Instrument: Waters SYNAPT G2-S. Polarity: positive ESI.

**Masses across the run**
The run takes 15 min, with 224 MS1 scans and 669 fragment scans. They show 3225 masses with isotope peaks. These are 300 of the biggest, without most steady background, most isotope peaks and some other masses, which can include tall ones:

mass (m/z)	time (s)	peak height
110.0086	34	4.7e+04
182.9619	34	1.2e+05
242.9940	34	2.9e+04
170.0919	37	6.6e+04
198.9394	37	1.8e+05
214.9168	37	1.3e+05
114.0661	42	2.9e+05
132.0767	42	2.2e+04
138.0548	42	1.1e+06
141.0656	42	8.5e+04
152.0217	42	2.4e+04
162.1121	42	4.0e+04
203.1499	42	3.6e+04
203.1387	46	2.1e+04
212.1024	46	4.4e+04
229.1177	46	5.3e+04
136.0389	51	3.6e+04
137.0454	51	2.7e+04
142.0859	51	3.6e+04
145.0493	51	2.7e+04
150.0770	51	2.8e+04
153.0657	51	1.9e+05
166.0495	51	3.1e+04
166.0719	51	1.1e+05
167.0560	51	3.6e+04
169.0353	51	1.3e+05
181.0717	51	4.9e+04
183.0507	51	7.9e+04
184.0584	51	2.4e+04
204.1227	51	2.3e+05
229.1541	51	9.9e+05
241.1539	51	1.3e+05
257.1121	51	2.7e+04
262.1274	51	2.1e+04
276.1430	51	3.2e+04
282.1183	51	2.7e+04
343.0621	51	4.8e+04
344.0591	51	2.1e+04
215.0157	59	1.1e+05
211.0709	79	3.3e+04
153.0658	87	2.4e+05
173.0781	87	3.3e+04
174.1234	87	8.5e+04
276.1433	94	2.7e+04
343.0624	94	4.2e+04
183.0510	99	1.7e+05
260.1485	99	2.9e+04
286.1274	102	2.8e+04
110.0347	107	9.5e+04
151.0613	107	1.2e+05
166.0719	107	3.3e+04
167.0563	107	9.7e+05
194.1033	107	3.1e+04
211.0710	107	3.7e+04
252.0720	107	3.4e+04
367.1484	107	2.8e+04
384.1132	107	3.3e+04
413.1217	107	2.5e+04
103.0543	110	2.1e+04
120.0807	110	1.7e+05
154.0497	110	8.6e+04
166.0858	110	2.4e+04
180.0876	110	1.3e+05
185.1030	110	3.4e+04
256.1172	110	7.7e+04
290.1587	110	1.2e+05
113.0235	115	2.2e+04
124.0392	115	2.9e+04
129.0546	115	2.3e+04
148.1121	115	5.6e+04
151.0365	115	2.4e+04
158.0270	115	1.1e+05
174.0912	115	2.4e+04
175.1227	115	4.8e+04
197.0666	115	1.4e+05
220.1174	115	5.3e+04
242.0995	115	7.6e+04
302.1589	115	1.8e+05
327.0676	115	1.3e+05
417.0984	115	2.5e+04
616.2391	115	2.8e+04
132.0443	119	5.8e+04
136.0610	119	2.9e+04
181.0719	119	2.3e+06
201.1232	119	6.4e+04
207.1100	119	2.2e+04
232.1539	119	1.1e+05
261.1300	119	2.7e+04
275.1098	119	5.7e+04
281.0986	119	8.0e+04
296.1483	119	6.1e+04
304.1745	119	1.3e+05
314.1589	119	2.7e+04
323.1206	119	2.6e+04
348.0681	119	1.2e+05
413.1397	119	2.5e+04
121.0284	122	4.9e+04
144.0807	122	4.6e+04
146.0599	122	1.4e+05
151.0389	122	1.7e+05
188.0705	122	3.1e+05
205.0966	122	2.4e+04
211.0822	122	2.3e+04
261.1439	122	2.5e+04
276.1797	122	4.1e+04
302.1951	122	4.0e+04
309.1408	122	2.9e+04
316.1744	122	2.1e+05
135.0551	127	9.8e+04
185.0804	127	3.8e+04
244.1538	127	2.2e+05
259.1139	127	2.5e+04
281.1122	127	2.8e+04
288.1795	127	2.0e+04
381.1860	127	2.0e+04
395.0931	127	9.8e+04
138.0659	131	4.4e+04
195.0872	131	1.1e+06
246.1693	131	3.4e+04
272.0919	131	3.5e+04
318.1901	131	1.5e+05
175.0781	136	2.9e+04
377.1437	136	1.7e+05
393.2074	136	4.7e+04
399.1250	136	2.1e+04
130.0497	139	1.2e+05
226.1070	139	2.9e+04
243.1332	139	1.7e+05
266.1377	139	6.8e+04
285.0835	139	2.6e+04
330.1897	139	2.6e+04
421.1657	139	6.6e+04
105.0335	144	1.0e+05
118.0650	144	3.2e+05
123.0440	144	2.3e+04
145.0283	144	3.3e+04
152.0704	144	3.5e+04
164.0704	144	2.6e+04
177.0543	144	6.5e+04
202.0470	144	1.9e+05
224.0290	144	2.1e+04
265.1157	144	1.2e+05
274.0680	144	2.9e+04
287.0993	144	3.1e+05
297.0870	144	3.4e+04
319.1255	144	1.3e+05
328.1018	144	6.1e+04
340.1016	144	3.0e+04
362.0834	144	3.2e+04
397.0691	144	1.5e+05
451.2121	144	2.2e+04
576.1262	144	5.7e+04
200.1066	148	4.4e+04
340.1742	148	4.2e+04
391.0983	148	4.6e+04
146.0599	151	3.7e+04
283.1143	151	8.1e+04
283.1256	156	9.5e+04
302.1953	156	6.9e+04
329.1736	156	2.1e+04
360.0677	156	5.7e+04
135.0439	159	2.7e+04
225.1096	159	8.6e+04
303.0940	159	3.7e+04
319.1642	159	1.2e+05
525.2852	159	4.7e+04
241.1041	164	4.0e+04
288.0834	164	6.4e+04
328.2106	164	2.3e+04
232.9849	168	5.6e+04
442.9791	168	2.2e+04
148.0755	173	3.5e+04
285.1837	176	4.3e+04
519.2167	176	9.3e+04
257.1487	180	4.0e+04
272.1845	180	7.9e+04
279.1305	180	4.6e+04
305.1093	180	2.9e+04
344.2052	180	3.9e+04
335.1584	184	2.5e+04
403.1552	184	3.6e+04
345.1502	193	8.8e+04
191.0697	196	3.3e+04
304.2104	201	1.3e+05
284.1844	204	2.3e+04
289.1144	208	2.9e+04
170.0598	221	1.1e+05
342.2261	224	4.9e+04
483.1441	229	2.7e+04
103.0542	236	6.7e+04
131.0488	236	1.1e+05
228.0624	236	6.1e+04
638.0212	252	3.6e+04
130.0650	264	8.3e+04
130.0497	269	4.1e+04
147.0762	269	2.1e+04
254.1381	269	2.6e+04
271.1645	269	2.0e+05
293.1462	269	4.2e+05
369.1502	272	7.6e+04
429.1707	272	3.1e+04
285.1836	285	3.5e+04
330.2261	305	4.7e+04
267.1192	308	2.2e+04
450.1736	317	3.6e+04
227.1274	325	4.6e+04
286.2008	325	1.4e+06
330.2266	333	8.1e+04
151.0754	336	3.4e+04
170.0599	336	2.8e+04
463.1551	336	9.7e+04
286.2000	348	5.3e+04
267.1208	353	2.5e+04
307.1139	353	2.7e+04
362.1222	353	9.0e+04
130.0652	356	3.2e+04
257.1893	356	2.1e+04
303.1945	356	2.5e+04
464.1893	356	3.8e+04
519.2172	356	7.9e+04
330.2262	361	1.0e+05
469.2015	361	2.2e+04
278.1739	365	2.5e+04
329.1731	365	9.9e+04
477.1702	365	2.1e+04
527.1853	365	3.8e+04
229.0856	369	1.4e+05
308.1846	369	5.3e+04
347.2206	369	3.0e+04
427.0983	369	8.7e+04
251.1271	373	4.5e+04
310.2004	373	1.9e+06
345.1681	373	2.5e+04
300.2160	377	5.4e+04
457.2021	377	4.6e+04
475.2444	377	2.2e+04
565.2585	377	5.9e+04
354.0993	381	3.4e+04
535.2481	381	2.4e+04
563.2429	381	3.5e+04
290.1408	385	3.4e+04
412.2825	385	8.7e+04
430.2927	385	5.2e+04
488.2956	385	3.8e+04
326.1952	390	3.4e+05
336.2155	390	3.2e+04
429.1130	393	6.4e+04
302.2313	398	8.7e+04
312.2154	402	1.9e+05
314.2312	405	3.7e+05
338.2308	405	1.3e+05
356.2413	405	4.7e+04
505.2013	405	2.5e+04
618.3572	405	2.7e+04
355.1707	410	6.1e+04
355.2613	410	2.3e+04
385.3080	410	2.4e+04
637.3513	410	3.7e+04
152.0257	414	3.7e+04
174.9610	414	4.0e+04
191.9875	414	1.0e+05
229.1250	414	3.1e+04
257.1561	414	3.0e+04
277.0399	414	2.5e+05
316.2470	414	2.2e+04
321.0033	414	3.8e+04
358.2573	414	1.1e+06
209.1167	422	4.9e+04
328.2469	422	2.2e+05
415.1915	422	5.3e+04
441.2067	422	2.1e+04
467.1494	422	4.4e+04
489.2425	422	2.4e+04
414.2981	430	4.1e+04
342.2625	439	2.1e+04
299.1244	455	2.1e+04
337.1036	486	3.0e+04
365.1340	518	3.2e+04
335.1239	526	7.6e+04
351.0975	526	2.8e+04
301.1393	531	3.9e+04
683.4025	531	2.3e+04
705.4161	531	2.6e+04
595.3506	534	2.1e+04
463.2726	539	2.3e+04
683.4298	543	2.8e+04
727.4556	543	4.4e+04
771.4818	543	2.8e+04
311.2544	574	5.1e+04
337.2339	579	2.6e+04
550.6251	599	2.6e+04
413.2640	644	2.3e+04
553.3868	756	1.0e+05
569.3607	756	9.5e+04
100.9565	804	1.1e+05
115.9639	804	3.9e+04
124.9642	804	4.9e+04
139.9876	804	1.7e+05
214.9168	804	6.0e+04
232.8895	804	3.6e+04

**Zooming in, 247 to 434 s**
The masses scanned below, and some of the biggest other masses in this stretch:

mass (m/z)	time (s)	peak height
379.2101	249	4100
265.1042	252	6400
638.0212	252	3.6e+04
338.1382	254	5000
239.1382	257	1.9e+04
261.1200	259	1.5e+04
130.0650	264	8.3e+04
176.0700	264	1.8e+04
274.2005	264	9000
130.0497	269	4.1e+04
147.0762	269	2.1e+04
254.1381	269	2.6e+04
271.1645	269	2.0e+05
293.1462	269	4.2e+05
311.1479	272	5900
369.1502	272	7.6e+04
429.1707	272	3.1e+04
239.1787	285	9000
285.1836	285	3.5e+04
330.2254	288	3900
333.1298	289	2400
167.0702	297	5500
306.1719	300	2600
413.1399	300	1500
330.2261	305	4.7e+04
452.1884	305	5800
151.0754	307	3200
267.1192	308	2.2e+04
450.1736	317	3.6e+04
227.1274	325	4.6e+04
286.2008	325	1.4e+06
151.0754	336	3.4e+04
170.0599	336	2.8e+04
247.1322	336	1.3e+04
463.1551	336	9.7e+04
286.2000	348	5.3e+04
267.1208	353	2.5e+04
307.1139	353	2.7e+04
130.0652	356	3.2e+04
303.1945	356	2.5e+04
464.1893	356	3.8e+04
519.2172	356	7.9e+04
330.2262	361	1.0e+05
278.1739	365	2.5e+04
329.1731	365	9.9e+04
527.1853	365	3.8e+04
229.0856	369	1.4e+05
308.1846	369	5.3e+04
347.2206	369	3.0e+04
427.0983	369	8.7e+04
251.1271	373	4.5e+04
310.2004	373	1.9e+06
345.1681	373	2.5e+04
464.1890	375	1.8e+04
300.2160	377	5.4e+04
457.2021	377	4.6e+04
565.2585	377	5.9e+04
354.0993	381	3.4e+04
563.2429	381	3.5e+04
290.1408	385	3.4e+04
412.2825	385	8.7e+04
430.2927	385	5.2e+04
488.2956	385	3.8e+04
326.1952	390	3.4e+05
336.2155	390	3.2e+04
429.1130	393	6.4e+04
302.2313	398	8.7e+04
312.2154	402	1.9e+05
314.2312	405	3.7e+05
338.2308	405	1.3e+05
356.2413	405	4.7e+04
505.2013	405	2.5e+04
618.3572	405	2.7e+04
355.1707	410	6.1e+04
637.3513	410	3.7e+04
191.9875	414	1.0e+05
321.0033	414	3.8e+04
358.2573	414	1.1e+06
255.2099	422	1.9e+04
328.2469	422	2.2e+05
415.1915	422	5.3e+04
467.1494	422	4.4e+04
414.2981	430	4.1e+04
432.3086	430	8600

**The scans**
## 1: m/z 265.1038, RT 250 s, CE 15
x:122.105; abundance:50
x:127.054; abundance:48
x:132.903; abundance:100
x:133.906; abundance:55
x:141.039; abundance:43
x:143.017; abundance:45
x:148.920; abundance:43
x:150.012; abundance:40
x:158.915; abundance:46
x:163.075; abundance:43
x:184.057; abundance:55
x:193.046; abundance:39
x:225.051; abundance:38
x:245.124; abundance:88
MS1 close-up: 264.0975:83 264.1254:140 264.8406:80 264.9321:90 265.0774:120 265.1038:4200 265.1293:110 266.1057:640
Small ions: 127.054 C10H7+.

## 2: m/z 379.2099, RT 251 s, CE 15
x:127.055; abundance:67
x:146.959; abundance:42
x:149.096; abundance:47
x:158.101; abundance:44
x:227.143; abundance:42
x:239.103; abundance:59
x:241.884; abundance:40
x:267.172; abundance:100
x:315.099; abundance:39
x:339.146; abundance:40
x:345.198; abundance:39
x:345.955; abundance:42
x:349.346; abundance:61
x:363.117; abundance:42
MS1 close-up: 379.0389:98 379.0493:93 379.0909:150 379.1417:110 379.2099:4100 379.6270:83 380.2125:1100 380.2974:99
Tentative composition C21H31O6+. This scan alone may not settle the call. Much of the strong signal is not assigned to this ion.

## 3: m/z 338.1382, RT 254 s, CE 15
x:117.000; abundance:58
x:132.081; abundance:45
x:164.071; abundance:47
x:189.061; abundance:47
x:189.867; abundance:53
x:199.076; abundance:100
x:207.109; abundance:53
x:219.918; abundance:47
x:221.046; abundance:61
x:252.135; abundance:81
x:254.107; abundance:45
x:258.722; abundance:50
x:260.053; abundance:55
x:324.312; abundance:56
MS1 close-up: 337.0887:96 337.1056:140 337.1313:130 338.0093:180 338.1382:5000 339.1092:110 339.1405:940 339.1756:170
Tentative composition C20H20NO4+. Much of the strong signal is not assigned to this ion.

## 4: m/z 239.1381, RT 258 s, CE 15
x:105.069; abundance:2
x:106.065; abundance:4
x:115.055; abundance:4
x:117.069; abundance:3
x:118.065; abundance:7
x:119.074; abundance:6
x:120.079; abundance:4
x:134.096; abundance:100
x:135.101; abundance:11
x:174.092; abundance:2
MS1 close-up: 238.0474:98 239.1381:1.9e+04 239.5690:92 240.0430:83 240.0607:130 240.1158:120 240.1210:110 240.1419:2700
Ion C12H19N2O3+, likely [M+H]+ of C12H18N2O3; structure open. Class: Carboxylic acids and derivatives.
Assigned peaks:
  m/z 134.096 C9H12N+
  m/z 118.065 C8H8N+
Chance of each structure for C12H18N2O3 [M+H]+:
  CC(=O)NC(CCCCn1cccc1)C(=O)O (in silico): 21%
  not listed: 79%

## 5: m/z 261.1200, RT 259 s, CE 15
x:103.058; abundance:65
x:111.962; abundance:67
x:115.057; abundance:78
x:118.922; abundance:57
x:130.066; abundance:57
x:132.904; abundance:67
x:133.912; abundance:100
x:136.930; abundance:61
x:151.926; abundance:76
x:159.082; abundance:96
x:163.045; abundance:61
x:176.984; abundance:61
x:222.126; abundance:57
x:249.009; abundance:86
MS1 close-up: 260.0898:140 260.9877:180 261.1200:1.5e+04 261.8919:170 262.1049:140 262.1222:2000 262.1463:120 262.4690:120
The ion is C12H18N2NaO3+. Another ion of the same compound would help confirm this. Much of the strong signal is not assigned to this ion.

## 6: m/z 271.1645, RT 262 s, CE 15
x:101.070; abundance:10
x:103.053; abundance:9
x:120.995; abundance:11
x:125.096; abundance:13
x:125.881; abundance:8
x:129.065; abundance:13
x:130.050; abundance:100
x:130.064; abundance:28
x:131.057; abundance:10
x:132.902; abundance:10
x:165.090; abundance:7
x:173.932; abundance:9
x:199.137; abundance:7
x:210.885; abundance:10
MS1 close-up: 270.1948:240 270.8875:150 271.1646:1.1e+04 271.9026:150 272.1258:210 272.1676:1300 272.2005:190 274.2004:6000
Ion C13H23N2O4+, likely [M+H]+ of C13H22N2O4; structure open. Class: Carboxylic acids and derivatives. This scan alone may not settle the call.
Assigned peaks:
  m/z 165.090 C10H13O2+
  m/z 130.050 C5H8NO3+
  m/z 129.065 C5H9N2O2+
  m/z 125.096 C8H13O+
  m/z 101.070 C4H9N2O+

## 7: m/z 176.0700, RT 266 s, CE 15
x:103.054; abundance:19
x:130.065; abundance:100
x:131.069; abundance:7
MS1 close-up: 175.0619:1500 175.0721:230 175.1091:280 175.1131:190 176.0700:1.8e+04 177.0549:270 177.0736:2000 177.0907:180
[M+H]+ of C10H9NO2; best candidate, uncertain: Indole-3-acetic acid, O=C(O)Cc1c[nH]c2ccccc12. Class: Indoles and derivatives.
Assigned peaks:
  m/z 130.065 C9H8N+ (CH2O2 lost)
  m/z 103.054 C8H7+ (C2H3NO2 lost)
Chance of each structure for C10H9NO2 [M+H]+:
  Indole-3-acetic acid, O=C(O)Cc1c[nH]c2ccccc12: 56%
  not listed: 44%

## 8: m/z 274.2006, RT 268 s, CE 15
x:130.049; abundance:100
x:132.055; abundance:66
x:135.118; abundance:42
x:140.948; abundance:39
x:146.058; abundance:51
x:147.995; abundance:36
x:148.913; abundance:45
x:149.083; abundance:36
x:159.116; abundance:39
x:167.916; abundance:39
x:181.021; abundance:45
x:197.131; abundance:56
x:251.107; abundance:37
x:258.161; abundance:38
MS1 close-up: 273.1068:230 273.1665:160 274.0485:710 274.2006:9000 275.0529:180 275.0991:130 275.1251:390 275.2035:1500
Not annotated.

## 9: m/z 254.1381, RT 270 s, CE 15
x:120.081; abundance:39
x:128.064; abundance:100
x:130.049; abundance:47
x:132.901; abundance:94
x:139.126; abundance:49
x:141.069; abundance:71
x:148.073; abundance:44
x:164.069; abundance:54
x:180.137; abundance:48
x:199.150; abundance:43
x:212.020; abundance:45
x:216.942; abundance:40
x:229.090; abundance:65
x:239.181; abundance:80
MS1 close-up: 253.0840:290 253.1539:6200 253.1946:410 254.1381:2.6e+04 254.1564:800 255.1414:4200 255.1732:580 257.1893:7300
Tentative composition C13H20NO4+. This scan alone may not settle the call. Much of the strong signal is not assigned to this ion.

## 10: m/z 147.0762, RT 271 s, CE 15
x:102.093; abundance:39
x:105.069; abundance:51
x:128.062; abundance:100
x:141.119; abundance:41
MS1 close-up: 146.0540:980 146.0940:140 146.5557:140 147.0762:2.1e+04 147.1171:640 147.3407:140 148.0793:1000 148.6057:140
Tentative composition C5H11N2O3+. Much of the strong signal is not assigned to this ion.

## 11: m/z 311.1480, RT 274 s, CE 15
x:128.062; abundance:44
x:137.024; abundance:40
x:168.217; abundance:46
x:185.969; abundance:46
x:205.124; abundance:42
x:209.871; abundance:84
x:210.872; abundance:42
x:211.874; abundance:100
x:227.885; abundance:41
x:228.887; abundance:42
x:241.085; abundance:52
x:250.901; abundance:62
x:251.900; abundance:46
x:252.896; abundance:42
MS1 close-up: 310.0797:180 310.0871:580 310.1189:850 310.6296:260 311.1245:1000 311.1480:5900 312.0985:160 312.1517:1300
Tentative composition C16H23O6+. This scan alone may not settle the call. Much of the strong signal is not assigned to this ion.

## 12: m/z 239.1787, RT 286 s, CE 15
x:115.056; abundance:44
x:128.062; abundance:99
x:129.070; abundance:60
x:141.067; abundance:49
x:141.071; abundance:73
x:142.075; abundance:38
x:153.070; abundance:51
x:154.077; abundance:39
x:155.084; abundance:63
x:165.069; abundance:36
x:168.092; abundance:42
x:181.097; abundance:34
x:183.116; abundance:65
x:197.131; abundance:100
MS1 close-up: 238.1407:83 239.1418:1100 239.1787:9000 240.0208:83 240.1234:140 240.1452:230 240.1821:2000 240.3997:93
Tentative composition C18H23+. Much of the strong signal is not assigned to this ion.

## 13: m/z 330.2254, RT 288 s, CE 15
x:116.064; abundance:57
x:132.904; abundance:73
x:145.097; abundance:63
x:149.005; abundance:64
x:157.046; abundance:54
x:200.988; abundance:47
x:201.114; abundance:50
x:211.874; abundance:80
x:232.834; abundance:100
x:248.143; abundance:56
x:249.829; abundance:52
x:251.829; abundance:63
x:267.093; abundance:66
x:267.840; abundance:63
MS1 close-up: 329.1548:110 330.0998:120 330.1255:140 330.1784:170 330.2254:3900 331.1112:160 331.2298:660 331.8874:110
Tentative composition C17H32NO5+. This scan alone may not settle the call. Much of the strong signal is not assigned to this ion.

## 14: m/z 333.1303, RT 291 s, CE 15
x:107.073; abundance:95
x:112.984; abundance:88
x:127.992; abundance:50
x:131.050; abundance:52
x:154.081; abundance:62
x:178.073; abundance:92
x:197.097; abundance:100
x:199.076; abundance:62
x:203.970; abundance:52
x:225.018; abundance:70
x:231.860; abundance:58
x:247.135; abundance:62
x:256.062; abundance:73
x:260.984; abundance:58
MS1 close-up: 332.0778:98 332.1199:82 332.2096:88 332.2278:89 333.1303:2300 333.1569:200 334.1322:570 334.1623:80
The ion is C16H22NaO6+. Another ion of the same compound would help confirm this. Much of the strong signal is not assigned to this ion.

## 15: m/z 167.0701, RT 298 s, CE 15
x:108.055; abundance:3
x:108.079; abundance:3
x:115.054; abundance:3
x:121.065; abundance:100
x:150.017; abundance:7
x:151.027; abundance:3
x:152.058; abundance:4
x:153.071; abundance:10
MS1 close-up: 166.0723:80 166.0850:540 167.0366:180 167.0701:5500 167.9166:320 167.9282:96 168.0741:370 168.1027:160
Ion C9H11O3+, likely [M+H]+ of C9H10O3; structure open. This scan alone may not settle the call.
Assigned peaks:
  m/z 121.065 C8H9O+ (CH2O2 lost)
Chance of each structure for C9H10O3 [M+H]+:
  3-Methoxyphenylacetic acid, COc1cccc(CC(=O)O)c1: 19%
  not listed: 81%

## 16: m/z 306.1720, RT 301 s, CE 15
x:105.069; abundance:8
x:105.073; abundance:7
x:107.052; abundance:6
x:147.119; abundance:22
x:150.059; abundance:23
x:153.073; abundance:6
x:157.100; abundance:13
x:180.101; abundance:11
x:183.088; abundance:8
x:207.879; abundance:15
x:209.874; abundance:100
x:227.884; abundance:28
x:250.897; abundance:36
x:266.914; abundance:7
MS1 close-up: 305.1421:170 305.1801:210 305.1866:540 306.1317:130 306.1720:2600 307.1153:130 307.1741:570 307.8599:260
No confident match or formula.

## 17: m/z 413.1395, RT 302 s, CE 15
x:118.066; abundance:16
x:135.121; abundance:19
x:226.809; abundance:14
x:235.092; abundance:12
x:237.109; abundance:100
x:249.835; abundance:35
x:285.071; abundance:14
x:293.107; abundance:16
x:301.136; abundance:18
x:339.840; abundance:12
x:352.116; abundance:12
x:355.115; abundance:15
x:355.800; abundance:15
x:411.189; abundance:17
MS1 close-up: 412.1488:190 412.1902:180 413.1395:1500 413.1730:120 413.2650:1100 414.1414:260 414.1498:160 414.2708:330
Precursor loses C6H8O6 to 237.109. Small ions: 118.066 C8H8N+. The spectrum may be mixed.

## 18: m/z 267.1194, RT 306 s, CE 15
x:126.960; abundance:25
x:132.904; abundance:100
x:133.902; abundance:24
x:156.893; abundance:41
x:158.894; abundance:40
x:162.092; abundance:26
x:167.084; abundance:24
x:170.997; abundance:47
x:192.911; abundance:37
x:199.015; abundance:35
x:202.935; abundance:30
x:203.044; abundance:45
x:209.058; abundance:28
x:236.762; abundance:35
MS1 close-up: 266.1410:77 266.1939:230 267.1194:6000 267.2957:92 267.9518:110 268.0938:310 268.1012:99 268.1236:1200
No annotation.

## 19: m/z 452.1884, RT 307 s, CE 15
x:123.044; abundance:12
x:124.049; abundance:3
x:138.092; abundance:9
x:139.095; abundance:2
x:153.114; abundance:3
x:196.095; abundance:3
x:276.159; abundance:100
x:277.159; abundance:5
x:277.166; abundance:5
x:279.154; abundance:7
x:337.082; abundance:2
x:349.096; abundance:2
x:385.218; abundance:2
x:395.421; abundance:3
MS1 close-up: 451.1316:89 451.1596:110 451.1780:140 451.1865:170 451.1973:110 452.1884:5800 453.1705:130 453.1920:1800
Ion C22H30NO9+, likely [M+H]+ of C22H29NO9; structure open. Class: Organooxygen compounds.
Assigned peaks:
  m/z 277.166 C13H25O6+
  m/z 277.159 C20H21O+
  m/z 276.159 C16H22NO3+
  m/z 138.092 C8H12NO+
  m/z 123.044 C7H7O2+
Chance of each structure for C22H29NO9 [M+H]+:
  O=C(O)C1OC(Oc2cc(CCC=CC(=O)N3CCCCC3)ccc2O)C(O)C(O)C1O (in silico): 8%
  O=C(O)C1OC(Oc2ccc(CCC=CC(=O)N3CCCCC3)cc2O)C(O)C(O)C1O (in silico): 3%
  not listed: 89%

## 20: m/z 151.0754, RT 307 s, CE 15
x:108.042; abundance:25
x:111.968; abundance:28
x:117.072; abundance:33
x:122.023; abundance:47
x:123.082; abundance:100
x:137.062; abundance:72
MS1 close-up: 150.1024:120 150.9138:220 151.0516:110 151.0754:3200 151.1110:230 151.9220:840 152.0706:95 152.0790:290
Tentative composition C9H11O2+. Much of the strong signal is not assigned to this ion.

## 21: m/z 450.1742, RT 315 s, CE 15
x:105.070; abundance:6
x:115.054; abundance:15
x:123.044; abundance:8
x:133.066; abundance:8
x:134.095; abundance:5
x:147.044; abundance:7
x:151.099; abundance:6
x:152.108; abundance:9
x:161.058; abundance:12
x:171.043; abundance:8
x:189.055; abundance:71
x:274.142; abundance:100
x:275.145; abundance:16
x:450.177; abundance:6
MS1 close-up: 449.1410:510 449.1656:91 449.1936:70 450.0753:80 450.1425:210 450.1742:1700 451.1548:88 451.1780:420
Ion C22H28NO9+, likely [M+H]+ of C22H27NO9; structure open. Class: Organooxygen compounds.
Assigned peaks:
  m/z 450.177 precursor
  m/z 274.142 C16H20NO3+
  m/z 189.055 C11H9O3+
  m/z 171.043 C11H7O2+
  m/z 152.108 C9H14NO+
  m/z 147.044 C9H7O2+
  m/z 133.066 C9H9O+
  m/z 123.044 C7H7O2+
  m/z 115.054 C9H7+
  m/z 105.070 C8H9+
Chance of each structure for C22H27NO9 [M+H]+:
  O=C(O)C1OC(Oc2cc(C=CC=CC(=O)N3CCCCC3)ccc2O)C(O)C(O)C1O: 17%
  O=C(O)C1OC(Oc2ccc(C=CC=CC(=O)N3CCCCC3)cc2O)C(O)C(O)C1O (in silico): 6%
  not listed: 77%

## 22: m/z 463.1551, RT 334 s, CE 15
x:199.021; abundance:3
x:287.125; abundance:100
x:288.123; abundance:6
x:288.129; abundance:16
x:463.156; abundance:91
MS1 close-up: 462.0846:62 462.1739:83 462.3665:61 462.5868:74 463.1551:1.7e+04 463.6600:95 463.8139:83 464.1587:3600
Ion C21H28NaO10+, likely [M+Na]+ of C21H28O10; structure open.
Assigned peaks:
  m/z 463.156 precursor
  m/z 287.125 C15H20NaO4+
Chance of each structure for C21H28O10 [M+Na]+:
  gamma-CEHC glucuronide, Cc1c(OC2OC(C(=O)O)C(O)C(O)C2O)cc2c(c1C)OC(C)(CCC(=O)O)CC2: 44%
  not listed: 56%

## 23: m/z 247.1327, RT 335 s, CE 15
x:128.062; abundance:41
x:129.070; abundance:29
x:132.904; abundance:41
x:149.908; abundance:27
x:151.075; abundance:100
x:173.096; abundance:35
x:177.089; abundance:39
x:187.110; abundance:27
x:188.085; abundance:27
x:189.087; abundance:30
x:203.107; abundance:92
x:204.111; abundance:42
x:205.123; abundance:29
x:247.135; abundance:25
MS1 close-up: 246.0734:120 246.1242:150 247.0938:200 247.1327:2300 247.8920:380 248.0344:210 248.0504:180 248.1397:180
The ion is C15H19O3+.
Assigned peaks:
  m/z 247.135 precursor
  m/z 205.123 C13H17O2+ (C2H2O lost)
  m/z 203.107 C13H15O2+ (C2H4O lost)
  m/z 173.096 C12H13O+ (C3H6O2 lost)
  m/z 151.075 C9H11O2+ (C6H8O lost)
  m/z 129.070 C10H9+

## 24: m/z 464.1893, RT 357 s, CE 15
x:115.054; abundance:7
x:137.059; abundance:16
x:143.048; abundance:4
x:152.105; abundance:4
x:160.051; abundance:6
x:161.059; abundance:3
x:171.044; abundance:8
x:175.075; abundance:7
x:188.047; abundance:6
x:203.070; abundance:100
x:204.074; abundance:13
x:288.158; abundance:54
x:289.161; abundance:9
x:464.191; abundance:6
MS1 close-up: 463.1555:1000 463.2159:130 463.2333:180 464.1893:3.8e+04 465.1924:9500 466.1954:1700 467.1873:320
Ion C23H30NO9+, likely [M+H]+ of C23H29NO9; structure open.
Assigned peaks:
  m/z 464.191 precursor
  m/z 288.158 C17H22NO3+
  m/z 203.070 C12H11O3+
  m/z 175.075 C11H11O2+
  m/z 171.044 C11H7O2+
  m/z 143.048 C10H7O+
  m/z 137.059 C8H9O2+
  m/z 115.054 C9H7+
Chance of each structure for C23H29NO9 [M+H]+:
  COc1cc(C=CC=CC(=O)N2CCCCC2)ccc1OC1OC(C(=O)O)C(O)C(O)C1O (in silico): 21%
  COc1ccc(C=CC=CC(=O)N2CCCCC2)cc1OC1OC(C(=O)O)C(O)C(O)C1O (in silico): 3%
  not listed: 76%

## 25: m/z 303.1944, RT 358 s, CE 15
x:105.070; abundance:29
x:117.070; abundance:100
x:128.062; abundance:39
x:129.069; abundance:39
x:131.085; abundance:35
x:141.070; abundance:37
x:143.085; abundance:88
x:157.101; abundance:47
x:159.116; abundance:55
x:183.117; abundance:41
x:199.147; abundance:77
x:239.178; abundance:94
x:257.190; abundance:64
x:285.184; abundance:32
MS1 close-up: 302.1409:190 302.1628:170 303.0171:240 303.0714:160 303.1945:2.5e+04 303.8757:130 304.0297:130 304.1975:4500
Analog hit: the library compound | CC1C(=O)CC2C3CCC(C(=O)O)C12CC3(C)CO | [M+H-H2O]+ | delta +54.0470 | +C4H6. That gives C19H27O3+. The scaffold is a hypothesis.
Assigned peaks:
  m/z 285.184 C19H25O2+ (H2O lost)
  m/z 257.190 C18H25O+ (CH2O2 lost)
  m/z 239.178 C18H23+ (CH2O2 + H2O lost)
  m/z 199.147 C15H19+
  m/z 183.117 C14H15+
  m/z 159.116 C12H15+
  m/z 157.101 C12H13+
  m/z 143.085 C11H11+
  m/z 141.070 C11H9+
  m/z 131.085 C10H11+
  m/z 129.069 C10H9+
  m/z 117.070 C9H9+
  m/z 105.070 C8H9+

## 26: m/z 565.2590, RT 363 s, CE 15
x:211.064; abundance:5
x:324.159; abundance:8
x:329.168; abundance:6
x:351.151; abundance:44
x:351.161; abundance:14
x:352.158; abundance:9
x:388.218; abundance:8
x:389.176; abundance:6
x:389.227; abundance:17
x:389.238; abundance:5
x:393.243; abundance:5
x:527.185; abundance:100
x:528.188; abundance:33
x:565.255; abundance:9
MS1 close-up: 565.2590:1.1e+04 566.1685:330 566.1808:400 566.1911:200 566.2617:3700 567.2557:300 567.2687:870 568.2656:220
The ion is C27H42NaO11+. This scan alone may not settle the call. Much of the strong signal is not assigned to this ion.

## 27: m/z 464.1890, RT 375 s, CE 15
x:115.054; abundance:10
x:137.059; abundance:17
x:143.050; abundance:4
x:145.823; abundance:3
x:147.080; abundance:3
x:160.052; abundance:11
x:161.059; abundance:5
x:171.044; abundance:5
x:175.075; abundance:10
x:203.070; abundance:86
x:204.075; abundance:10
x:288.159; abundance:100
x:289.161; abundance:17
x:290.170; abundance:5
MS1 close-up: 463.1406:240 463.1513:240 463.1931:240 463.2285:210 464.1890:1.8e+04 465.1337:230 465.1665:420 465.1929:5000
Ion C23H30NO9+, likely [M+H]+ of C23H29NO9; structure open.
Assigned peaks:
  m/z 288.159 C17H22NO3+
  m/z 203.070 C12H11O3+
  m/z 175.075 C11H11O2+
  m/z 171.044 C11H7O2+
  m/z 137.059 C8H9O2+
  m/z 115.054 C9H7+
Chance of each structure for C23H29NO9 [M+H]+:
  COc1cc(C=CC=CC(=O)N2CCCCC2)ccc1OC1OC(C(=O)O)C(O)C(O)C1O (in silico): 21%
  COc1ccc(C=CC=CC(=O)N2CCCCC2)cc1OC1OC(C(=O)O)C(O)C(O)C1O (in silico): 3%
  not listed: 76%

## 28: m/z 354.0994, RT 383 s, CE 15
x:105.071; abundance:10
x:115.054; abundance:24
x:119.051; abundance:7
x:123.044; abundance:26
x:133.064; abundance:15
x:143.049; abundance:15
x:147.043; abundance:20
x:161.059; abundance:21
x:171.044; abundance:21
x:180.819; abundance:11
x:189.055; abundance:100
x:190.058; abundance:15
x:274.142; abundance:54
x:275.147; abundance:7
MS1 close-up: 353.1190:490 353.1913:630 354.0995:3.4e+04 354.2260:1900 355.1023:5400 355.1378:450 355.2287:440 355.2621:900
Ion C16H20NO6S+, likely [M+H]+ of C16H19NO6S; structure open.
Assigned peaks:
  m/z 274.142 C16H20NO3+ (SO3 lost)
  m/z 189.055 C11H9O3+
  m/z 171.044 C11H7O2+
  m/z 161.059 C10H9O2+
  m/z 147.043 C9H7O2+
  m/z 143.049 C10H7O+
  m/z 133.064 C9H9O+
  m/z 123.044 C7H7O2+
  m/z 119.051 C5H11OS+
  m/z 115.054 C9H7+
  m/z 105.071 C8H9+
Chance of each structure for C16H19NO6S [M+H]+:
  O=C(C=CC=Cc1ccc(O)c(OS(=O)(=O)O)c1)N1CCCCC1 (in silico): 8%
  O=C(C=CC=Cc1ccc(OS(=O)(=O)O)c(O)c1)N1CCCCC1 (in silico): 7%
  not listed: 85%

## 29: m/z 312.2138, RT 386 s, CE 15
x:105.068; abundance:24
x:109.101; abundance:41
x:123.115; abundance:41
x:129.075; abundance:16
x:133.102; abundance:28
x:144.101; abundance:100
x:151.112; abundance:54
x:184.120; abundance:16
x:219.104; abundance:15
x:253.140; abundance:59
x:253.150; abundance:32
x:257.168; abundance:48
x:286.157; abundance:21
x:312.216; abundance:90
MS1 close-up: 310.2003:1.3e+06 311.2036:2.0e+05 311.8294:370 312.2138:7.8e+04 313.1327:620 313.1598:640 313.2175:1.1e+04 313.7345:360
Tentative composition C17H30NO4+. This scan alone may not settle the call. Much of the strong signal is not assigned to this ion.

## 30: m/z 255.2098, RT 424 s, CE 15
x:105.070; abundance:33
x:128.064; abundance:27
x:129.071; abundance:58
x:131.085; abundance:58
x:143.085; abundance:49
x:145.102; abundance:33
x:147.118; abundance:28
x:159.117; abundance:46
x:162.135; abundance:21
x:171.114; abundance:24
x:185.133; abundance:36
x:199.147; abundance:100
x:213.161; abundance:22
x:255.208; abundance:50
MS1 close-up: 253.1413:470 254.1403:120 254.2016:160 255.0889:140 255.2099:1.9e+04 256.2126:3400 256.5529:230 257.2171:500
The ion is C19H27+.
Assigned peaks:
  m/z 255.208 precursor
  m/z 199.147 C15H19+ (C4H8 lost)
  m/z 185.133 C14H17+ (C5H10 lost)
  m/z 159.117 C12H15+ (C7H12 lost)
  m/z 147.118 C11H15+
  m/z 145.102 C11H13+
  m/z 143.085 C11H11+
  m/z 131.085 C10H11+
  m/z 129.071 C10H9+
  m/z 105.070 C8H9+

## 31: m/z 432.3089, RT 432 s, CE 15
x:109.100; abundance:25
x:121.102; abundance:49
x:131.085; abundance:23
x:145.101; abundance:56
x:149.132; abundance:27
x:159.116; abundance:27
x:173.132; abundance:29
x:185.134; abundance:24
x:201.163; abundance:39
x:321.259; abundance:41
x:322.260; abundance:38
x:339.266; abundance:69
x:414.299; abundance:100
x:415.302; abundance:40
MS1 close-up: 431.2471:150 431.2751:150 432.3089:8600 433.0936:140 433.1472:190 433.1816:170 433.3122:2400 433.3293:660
[M+H-H2O]+ of C26H43NO5: glycodeoxycholic acid, CC(CCC(=O)NCC(=O)O)C1CCC2C3CCC4CC(O)CCC4(C)C3CC(O)C12C, or an isomer much like it. Class: Steroids and steroid derivatives.
Assigned peaks:
  m/z 414.299 C26H40NO3+ (H2O lost)
  m/z 339.266 C24H35O+ (C2H7NO3 lost)
  m/z 321.259 C24H33+
  m/z 201.163 C15H21+
  m/z 173.132 C13H17+
  m/z 149.132 C11H17+
  m/z 145.101 C11H13+
  m/z 131.085 C10H11+
  m/z 121.102 C9H13+
  m/z 109.100 C8H13+
Chance of each structure for C26H43NO5 [M+H-H2O]+:
  glycodeoxycholic acid, CC(CCC(=O)NCC(=O)O)C1CCC2C3CCC4CC(O)CCC4(C)C3CC(O)C12C: 44%
  Glycoursodeoxycholic acid, CC(CCC(=O)NCC(=O)O)C1CCC2C3C(O)CC4CC(O)CCC4(C)C3CCC12C: 9%
  not listed: 47%

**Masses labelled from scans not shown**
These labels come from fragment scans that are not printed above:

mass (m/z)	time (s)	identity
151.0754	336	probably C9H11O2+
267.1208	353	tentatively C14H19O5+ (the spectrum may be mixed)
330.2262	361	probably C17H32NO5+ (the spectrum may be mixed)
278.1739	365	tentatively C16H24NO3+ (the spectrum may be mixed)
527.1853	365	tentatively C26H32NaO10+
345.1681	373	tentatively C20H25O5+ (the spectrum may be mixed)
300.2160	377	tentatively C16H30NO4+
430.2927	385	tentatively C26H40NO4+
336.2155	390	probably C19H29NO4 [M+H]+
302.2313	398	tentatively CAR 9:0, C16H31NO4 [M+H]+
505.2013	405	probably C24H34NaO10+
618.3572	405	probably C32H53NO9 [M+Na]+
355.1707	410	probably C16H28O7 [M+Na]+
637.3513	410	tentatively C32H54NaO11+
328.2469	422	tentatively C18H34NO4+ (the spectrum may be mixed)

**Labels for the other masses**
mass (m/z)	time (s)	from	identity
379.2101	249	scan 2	tentatively C21H31O6+ (the spectrum may be mixed)
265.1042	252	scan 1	unassigned
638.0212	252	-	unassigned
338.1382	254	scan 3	tentatively C20H20NO4+ (the spectrum may be mixed)
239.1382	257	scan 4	probably C12H18N2O3 [M+H]+
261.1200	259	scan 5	probably C12H18N2NaO3+ (the spectrum may be mixed)
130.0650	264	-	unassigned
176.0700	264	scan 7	tentatively Indole-3-acetic acid, C10H9NO2 [M+H]+
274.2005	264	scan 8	unassigned
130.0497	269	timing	probably an in-source fragment of the molecule that gives 271.1645 (C13H22N2O4)
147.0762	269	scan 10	tentatively C5H11N2O3+ (the spectrum may be mixed)
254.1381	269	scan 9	tentatively C13H20NO4+ (the spectrum may be mixed)
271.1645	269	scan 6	probably C13H22N2O4 [M+H]+
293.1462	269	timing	probably [M+Na]+ of the molecule that gives 271.1645 (C13H22N2O4)
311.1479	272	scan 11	tentatively C16H23O6+ (the spectrum may be mixed)
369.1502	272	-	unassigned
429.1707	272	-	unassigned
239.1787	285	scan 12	tentatively C18H23+ (the spectrum may be mixed)
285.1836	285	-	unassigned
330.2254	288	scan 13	tentatively C17H32NO5+ (the spectrum may be mixed)
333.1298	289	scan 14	probably C16H22NaO6+ (the spectrum may be mixed)
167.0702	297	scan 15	probably C9H10O3 [M+H]+
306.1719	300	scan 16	unassigned
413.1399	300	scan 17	unassigned
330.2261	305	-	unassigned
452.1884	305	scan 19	probably C22H29NO9 [M+H]+
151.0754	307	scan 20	tentatively C9H11O2+ (the spectrum may be mixed)
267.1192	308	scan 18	unassigned
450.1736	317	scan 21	probably C22H27NO9 [M+H]+
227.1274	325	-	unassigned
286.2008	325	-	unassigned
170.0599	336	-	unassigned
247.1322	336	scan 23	C15H19O3+
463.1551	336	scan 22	probably C21H28O10 [M+Na]+
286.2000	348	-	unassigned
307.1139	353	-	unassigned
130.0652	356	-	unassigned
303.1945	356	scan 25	C19H27O3+
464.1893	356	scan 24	probably C23H29NO9 [M+H]+
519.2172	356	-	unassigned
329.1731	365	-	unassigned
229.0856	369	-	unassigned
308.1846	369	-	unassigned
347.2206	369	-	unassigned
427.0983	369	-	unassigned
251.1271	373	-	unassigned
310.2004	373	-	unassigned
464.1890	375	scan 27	probably C23H29NO9 [M+H]+
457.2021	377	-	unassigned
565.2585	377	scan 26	probably C27H42NaO11+ (the spectrum may be mixed)
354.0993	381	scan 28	probably C16H19NO6S [M+H]+
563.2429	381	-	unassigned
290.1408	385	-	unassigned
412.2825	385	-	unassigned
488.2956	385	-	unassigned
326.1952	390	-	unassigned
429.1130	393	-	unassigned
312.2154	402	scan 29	tentatively C17H30NO4+ (the spectrum may be mixed)
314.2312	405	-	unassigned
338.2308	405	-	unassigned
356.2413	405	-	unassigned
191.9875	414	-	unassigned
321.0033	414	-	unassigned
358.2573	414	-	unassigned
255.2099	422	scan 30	C19H27+
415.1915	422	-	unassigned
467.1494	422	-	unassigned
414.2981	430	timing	probably [M+H-2H2O]+ of the molecule that gives 432.3086 (glycodeoxycholic acid or an isomer)
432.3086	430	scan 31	glycodeoxycholic acid or an isomer, C26H43NO5 [M+H-H2O]+

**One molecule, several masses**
- At 269 s, 3 masses probably come from one molecule, C13H22N2O4: 271.1645 [M+H]+, 293.1462 [M+Na]+ and 130.0497 fragment.
- At 430 s, 2 masses probably come from one molecule, glycodeoxycholic acid or an isomer (C26H43NO5): 432.3086 [M+H-H2O]+ and 414.2981 [M+H-2H2O]+.